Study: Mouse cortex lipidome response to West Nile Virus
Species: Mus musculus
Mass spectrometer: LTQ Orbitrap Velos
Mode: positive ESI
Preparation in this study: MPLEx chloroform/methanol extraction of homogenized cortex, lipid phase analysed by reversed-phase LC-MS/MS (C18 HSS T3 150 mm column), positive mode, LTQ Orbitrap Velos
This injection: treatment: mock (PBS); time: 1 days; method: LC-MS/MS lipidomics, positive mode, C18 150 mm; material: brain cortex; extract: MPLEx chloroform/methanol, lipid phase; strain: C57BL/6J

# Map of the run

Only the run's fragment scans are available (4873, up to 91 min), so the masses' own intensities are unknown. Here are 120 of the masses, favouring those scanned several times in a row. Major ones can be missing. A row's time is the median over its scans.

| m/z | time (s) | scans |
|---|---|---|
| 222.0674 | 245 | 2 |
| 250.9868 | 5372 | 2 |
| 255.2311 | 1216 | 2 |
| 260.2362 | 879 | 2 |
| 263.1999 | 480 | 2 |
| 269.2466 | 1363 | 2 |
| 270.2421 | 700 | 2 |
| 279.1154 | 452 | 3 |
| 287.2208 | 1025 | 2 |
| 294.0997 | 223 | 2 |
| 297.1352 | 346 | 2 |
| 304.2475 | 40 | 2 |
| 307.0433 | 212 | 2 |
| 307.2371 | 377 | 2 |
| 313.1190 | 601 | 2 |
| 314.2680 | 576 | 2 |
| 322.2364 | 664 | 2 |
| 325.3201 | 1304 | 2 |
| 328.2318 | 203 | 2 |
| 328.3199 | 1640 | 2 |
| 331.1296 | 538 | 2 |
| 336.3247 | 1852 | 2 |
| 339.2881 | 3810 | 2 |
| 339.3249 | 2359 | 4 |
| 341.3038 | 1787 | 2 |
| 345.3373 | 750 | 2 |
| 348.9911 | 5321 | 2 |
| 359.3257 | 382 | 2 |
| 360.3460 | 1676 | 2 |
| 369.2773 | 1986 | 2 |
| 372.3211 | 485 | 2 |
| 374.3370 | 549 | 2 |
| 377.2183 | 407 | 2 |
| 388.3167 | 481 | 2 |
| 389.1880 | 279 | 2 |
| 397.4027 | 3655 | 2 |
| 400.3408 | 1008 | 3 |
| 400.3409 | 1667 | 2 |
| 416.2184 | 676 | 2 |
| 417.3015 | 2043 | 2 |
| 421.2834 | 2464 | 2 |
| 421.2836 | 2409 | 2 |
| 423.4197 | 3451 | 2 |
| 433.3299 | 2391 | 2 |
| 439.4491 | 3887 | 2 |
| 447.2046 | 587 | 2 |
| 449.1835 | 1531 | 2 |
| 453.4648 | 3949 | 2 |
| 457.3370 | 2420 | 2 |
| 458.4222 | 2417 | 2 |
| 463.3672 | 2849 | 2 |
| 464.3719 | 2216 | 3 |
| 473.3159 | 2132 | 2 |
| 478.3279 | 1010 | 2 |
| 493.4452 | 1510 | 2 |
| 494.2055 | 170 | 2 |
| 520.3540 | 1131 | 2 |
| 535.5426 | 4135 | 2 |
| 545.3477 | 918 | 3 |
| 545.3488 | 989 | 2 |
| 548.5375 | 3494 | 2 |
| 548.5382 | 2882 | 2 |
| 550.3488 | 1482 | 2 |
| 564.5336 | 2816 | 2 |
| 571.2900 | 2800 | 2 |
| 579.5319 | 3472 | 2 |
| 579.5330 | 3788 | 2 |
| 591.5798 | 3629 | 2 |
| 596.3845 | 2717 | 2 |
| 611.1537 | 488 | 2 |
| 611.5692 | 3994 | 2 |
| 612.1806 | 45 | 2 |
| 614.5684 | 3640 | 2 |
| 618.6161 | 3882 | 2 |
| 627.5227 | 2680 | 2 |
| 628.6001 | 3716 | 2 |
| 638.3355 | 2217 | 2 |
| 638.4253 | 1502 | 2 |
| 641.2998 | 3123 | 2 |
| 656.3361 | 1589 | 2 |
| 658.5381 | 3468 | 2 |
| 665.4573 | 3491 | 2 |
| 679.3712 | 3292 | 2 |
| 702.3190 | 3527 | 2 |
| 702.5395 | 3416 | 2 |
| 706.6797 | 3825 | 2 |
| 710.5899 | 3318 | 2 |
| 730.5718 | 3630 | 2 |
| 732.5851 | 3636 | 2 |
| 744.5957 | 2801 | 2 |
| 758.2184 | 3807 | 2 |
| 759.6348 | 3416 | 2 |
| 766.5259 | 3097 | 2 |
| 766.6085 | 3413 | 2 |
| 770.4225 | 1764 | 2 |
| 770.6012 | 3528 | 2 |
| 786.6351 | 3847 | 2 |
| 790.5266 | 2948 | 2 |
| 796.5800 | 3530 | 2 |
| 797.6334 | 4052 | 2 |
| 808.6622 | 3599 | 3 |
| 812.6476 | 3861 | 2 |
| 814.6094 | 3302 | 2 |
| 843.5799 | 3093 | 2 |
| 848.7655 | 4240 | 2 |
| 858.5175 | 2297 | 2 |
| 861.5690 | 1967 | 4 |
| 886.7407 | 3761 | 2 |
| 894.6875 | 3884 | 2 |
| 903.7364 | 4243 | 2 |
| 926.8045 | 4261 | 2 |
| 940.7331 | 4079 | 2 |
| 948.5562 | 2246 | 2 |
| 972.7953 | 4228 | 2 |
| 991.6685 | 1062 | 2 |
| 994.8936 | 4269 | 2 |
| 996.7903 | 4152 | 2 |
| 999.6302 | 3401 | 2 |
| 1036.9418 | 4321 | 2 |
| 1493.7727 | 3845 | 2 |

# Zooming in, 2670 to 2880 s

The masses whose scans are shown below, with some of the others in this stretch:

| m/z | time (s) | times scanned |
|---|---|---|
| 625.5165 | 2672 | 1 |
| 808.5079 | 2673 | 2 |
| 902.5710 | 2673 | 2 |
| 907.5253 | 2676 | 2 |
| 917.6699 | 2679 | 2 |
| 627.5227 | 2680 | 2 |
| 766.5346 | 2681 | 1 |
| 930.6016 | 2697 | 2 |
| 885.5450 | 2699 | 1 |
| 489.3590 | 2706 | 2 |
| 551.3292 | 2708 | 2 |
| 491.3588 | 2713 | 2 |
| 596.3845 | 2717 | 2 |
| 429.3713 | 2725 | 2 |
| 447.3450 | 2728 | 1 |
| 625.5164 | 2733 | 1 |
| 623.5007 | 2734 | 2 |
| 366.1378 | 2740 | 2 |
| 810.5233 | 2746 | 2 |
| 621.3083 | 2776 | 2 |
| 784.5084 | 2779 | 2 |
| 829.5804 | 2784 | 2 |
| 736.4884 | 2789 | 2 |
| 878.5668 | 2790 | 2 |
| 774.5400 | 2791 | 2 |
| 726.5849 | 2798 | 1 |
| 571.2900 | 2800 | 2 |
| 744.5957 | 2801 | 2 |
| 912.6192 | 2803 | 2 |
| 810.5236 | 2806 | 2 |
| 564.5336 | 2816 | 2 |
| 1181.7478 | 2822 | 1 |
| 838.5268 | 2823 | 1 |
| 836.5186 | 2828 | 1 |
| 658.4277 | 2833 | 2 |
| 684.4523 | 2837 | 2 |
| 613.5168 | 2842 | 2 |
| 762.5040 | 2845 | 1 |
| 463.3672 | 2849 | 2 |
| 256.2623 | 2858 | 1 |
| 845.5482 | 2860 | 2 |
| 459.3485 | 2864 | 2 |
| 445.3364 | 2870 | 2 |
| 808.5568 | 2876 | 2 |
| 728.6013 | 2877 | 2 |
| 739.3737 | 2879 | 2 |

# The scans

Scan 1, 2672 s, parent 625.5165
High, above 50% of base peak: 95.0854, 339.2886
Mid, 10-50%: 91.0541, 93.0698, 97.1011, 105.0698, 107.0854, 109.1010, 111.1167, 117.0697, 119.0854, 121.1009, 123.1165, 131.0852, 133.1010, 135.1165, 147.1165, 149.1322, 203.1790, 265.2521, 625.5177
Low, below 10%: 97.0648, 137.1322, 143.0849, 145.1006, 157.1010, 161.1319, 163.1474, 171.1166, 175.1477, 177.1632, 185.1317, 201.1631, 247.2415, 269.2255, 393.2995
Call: Ion C41H69O4+, likely [M+H-H2O]+ of C41H70O5; structure open. Confidence 0.98.

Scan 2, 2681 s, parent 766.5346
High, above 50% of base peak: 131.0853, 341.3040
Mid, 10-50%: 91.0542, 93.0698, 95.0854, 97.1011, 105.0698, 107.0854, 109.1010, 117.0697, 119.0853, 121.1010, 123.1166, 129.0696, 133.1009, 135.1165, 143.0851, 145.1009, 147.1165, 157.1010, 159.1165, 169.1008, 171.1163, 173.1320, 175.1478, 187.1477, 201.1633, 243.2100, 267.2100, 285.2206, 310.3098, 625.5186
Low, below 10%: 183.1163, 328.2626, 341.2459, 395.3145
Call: Composition C43H77NO8P+; not identified further. Confidence 1.00.

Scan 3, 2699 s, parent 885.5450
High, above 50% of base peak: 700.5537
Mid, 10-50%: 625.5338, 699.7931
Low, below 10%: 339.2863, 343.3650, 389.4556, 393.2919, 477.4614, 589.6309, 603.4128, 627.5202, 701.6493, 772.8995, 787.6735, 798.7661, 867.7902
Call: Ion C47H82O13P+, likely [M+H]+ of C47H81O13P; structure open. A better scan would help confirm this. Confidence 0.76.

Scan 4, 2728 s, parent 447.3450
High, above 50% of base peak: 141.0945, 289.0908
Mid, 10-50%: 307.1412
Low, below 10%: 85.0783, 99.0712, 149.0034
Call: Tentative composition C28H47O4+. Some main peaks are unassigned, so the spectrum may be mixed.

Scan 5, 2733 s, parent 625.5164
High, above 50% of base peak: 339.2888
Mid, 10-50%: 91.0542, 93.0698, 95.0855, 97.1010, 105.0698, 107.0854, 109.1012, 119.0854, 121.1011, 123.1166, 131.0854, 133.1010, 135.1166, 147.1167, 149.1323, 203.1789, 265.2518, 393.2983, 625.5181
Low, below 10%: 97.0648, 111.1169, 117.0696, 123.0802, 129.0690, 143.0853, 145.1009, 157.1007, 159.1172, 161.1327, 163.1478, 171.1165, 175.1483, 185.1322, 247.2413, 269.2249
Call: Ion C41H69O4+, likely [M+H-H2O]+ of C41H70O5; structure open. Confidence 0.98.

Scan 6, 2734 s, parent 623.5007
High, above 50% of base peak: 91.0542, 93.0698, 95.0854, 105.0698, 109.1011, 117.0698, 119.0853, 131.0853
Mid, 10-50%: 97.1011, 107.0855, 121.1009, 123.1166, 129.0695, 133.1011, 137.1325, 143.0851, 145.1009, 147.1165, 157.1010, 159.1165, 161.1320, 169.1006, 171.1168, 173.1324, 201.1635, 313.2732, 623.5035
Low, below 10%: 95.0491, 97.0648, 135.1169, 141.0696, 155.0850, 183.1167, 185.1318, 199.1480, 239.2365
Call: Ion C41H67O4+, likely [M+H-H2O]+ of C41H68O5; structure open. Confidence 0.96. Class: Glycerolipids.

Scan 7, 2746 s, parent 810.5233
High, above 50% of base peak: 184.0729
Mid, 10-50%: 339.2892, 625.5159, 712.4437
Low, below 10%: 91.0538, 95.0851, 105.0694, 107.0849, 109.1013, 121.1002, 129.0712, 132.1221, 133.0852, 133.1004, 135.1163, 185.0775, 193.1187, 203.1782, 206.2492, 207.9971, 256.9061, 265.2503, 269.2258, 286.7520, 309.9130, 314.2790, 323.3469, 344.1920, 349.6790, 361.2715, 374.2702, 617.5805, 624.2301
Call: Ion C44H77NO10P+, likely [M+H]+ of C44H76NO10P; structure open. Confidence 0.92.

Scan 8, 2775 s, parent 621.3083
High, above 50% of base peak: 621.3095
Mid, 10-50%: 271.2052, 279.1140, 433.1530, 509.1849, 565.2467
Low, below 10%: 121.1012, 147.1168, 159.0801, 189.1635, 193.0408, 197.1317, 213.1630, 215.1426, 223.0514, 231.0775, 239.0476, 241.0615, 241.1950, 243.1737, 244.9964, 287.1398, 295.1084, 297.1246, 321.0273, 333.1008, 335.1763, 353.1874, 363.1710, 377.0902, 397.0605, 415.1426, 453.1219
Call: Ion C33H51O7P2+, likely [M+H]+ of C33H50O7P2; structure open. Confidence 0.95.

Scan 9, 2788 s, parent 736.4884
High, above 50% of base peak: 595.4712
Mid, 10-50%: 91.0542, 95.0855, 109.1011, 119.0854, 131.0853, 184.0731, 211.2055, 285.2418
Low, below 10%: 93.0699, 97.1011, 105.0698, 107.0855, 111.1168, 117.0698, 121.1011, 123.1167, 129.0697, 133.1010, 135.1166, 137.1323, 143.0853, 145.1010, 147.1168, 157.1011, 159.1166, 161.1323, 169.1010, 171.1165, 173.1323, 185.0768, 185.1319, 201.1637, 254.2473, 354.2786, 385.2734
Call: Composition C41H71NO8P+; not identified further. Confidence 1.00.

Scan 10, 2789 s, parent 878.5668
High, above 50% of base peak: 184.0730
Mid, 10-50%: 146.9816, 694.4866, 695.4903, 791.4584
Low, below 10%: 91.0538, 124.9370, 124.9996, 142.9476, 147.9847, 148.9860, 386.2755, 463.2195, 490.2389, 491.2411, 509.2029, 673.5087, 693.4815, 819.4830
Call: Probably PC 44:12, C52H80NO8P, as [M+H]+. Confidence 0.86.

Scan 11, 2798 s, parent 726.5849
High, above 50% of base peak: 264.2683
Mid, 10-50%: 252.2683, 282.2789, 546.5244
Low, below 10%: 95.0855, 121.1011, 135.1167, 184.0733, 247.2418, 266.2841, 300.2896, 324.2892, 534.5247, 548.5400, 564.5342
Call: The fragments point to hexosylceramide: HexCer 18:1;O2/18:1, C42H79NO8, [M+H]+.

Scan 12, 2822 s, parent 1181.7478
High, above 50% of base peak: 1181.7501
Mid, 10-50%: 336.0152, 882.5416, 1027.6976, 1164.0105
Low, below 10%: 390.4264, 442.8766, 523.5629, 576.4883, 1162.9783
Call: Tentative composition C59H109N2O21+. Confidence 0.56.
Chance of each structure for C59H108N2O21 [M+H]+: CCCCC=CCCCCCCC(=O)NC(COC1OC(CO)C(OC2OC(CO)C(O)C(OC3(C(=O)O)CC(O)C(NC(C)=O)C(C(O)C(O)CO)O3)C2O)C(O)C1O)C(O)CCCCCCCCCCCCCCCCCCCC (11%) | GM3 d18:1/18:0, CCCCCCCCCCCCCC=CC(O)C(COC1OC(CO)C(OC2OC(CO)C(O)C(OC3(C(=O)O)CC(O)C(NC(C)=O)C(C(O)C(O)CO)O3)C2O)C(O)C1O)NC(=O)CCCCCCCCCCCCCCCCC (5%) | GM3 d18:0/18:1, CCCCCCC=CCCCCCCCCCC(=O)NC(COC1OC(CO)C(OC2OC(CO)C(O)C(OC3(C(=O)O)CC(O)C(NC(C)=O)C(C(O)C(O)CO)O3)C2O)C(O)C1O)C(O)CCCCCCCCCCCCCCC (4%) | GM3 d20:1/16:0, CCCCCCCCCCCCCCCC=CC(O)C(COC1OC(CO)C(OC2OC(CO)C(O)C(OC3(C(=O)O)CC(O)C(NC(C)=O)C(C(O)C(O)CO)O3)C2O)C(O)C1O)NC(=O)CCCCCCCCCCCCCCC (4%) | GM3 d20:0/16:1, CCCCCCCCCC=CCCCCC(=O)NC(COC1OC(CO)C(OC2OC(CO)C(O)C(OC3(C(=O)O)CC(O)C(NC(C)=O)C(C(O)C(O)CO)O3)C2O)C(O)C1O)C(O)CCCCCCCCCCCCCCCCC (3%) | none of these (73%)

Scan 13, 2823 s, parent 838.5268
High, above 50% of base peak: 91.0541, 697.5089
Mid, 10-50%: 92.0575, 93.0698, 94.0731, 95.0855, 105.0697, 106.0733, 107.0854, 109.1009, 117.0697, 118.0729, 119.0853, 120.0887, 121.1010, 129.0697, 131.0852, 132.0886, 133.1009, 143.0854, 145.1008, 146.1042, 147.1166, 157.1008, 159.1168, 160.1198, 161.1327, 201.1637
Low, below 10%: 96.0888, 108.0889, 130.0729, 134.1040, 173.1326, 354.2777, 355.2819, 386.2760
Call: Composition C49H75NO8P+; not identified further. What was isolated is the M+2 isotope of that ion. Confidence 0.91.

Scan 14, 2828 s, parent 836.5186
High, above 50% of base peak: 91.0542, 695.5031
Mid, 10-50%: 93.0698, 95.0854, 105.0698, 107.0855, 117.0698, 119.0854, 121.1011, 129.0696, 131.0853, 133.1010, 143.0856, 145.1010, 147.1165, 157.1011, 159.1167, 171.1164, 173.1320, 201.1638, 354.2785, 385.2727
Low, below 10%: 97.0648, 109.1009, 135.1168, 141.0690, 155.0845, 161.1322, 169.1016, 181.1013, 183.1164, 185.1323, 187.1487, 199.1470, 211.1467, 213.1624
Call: Level 3: PE 44:12 | C49H74NO8P | [M+H]+.

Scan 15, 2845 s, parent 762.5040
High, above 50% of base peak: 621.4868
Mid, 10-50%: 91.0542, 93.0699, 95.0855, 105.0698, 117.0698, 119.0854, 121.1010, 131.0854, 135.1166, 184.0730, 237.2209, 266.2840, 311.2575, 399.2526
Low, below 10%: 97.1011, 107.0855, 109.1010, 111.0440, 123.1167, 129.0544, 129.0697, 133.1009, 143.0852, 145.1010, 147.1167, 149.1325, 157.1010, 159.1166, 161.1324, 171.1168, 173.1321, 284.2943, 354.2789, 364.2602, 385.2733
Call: Composition C43H73NO8P+; not identified further. Confidence 0.99.

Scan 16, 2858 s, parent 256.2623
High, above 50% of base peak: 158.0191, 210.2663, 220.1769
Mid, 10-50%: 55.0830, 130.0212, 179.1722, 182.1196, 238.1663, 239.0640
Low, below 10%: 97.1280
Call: Tentative composition C16H34NO+. A better scan would help confirm this. Some main peaks are unassigned, so the spectrum may be mixed.

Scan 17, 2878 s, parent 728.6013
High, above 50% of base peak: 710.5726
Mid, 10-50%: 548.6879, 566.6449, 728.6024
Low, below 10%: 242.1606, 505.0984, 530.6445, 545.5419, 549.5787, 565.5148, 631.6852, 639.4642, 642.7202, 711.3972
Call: Composition C42H82NO8+; not identified further. A better scan would help confirm this.

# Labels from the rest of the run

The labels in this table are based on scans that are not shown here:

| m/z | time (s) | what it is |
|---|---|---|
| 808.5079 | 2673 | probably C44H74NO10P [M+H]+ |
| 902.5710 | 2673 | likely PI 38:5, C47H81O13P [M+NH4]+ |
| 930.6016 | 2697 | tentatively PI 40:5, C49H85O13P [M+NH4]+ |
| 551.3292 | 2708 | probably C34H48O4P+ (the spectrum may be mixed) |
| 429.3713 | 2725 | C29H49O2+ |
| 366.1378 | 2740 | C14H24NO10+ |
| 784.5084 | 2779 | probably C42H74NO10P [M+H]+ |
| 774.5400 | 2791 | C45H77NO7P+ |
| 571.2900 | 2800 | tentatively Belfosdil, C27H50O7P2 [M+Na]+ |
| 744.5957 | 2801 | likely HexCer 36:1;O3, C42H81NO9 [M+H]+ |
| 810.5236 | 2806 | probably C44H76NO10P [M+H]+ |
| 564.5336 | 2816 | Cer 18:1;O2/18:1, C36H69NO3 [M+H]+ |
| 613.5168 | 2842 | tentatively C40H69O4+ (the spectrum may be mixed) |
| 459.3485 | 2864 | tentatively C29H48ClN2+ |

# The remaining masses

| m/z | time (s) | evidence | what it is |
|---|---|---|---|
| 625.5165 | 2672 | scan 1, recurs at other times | probably C41H70O5 [M+H-H2O]+ (perhaps background, or a peak's tail) |
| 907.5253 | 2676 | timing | probably [M+Na]+ of the molecule that gives 902.5710 (likely PI 38:5) |
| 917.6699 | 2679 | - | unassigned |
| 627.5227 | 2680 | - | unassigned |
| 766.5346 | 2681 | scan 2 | C43H77NO8P+ |
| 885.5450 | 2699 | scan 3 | probably C47H81O13P [M+H]+ |
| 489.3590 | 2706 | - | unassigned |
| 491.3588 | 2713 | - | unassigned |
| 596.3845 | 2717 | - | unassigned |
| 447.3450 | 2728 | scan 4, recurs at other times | tentatively C28H47O4+ (the spectrum may be mixed) (perhaps background, or a peak's tail) |
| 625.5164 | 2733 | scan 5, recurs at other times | probably C41H70O5 [M+H-H2O]+ (perhaps background, or a peak's tail) |
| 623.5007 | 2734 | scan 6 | probably C41H68O5 [M+H-H2O]+ |
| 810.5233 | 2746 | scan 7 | probably C44H76NO10P [M+H]+ |
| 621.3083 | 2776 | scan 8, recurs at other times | probably C33H50O7P2 [M+H]+ (perhaps background, or a peak's tail) |
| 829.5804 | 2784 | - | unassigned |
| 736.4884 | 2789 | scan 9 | C41H71NO8P+ |
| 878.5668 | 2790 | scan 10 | likely PC 44:12, C52H80NO8P [M+H]+ |
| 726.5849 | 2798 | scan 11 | HexCer 18:1;O2/18:1, C42H79NO8 [M+H]+ |
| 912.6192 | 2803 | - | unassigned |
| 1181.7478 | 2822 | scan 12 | tentatively C59H109N2O21+ |
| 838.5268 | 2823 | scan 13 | perhaps an isotope peak of C49H75NO8P+ |
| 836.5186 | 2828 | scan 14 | PE 44:12, C49H74NO8P [M+H]+ |
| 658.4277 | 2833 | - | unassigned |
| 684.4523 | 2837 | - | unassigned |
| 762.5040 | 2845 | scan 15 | C43H73NO8P+ |
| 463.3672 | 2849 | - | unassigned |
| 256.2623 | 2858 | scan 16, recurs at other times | tentatively C16H34NO+ (the spectrum may be mixed) (perhaps background, or a peak's tail) |
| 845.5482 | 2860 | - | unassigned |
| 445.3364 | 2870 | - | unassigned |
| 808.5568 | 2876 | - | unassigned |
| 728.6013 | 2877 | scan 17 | probably C42H82NO8+ |
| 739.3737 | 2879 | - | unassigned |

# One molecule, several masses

- At 2673 s, 2 masses probably come from one molecule, likely PI 38:5 (C47H81O13P): 902.5710 [M+NH4]+ and 907.5253 [M+Na]+.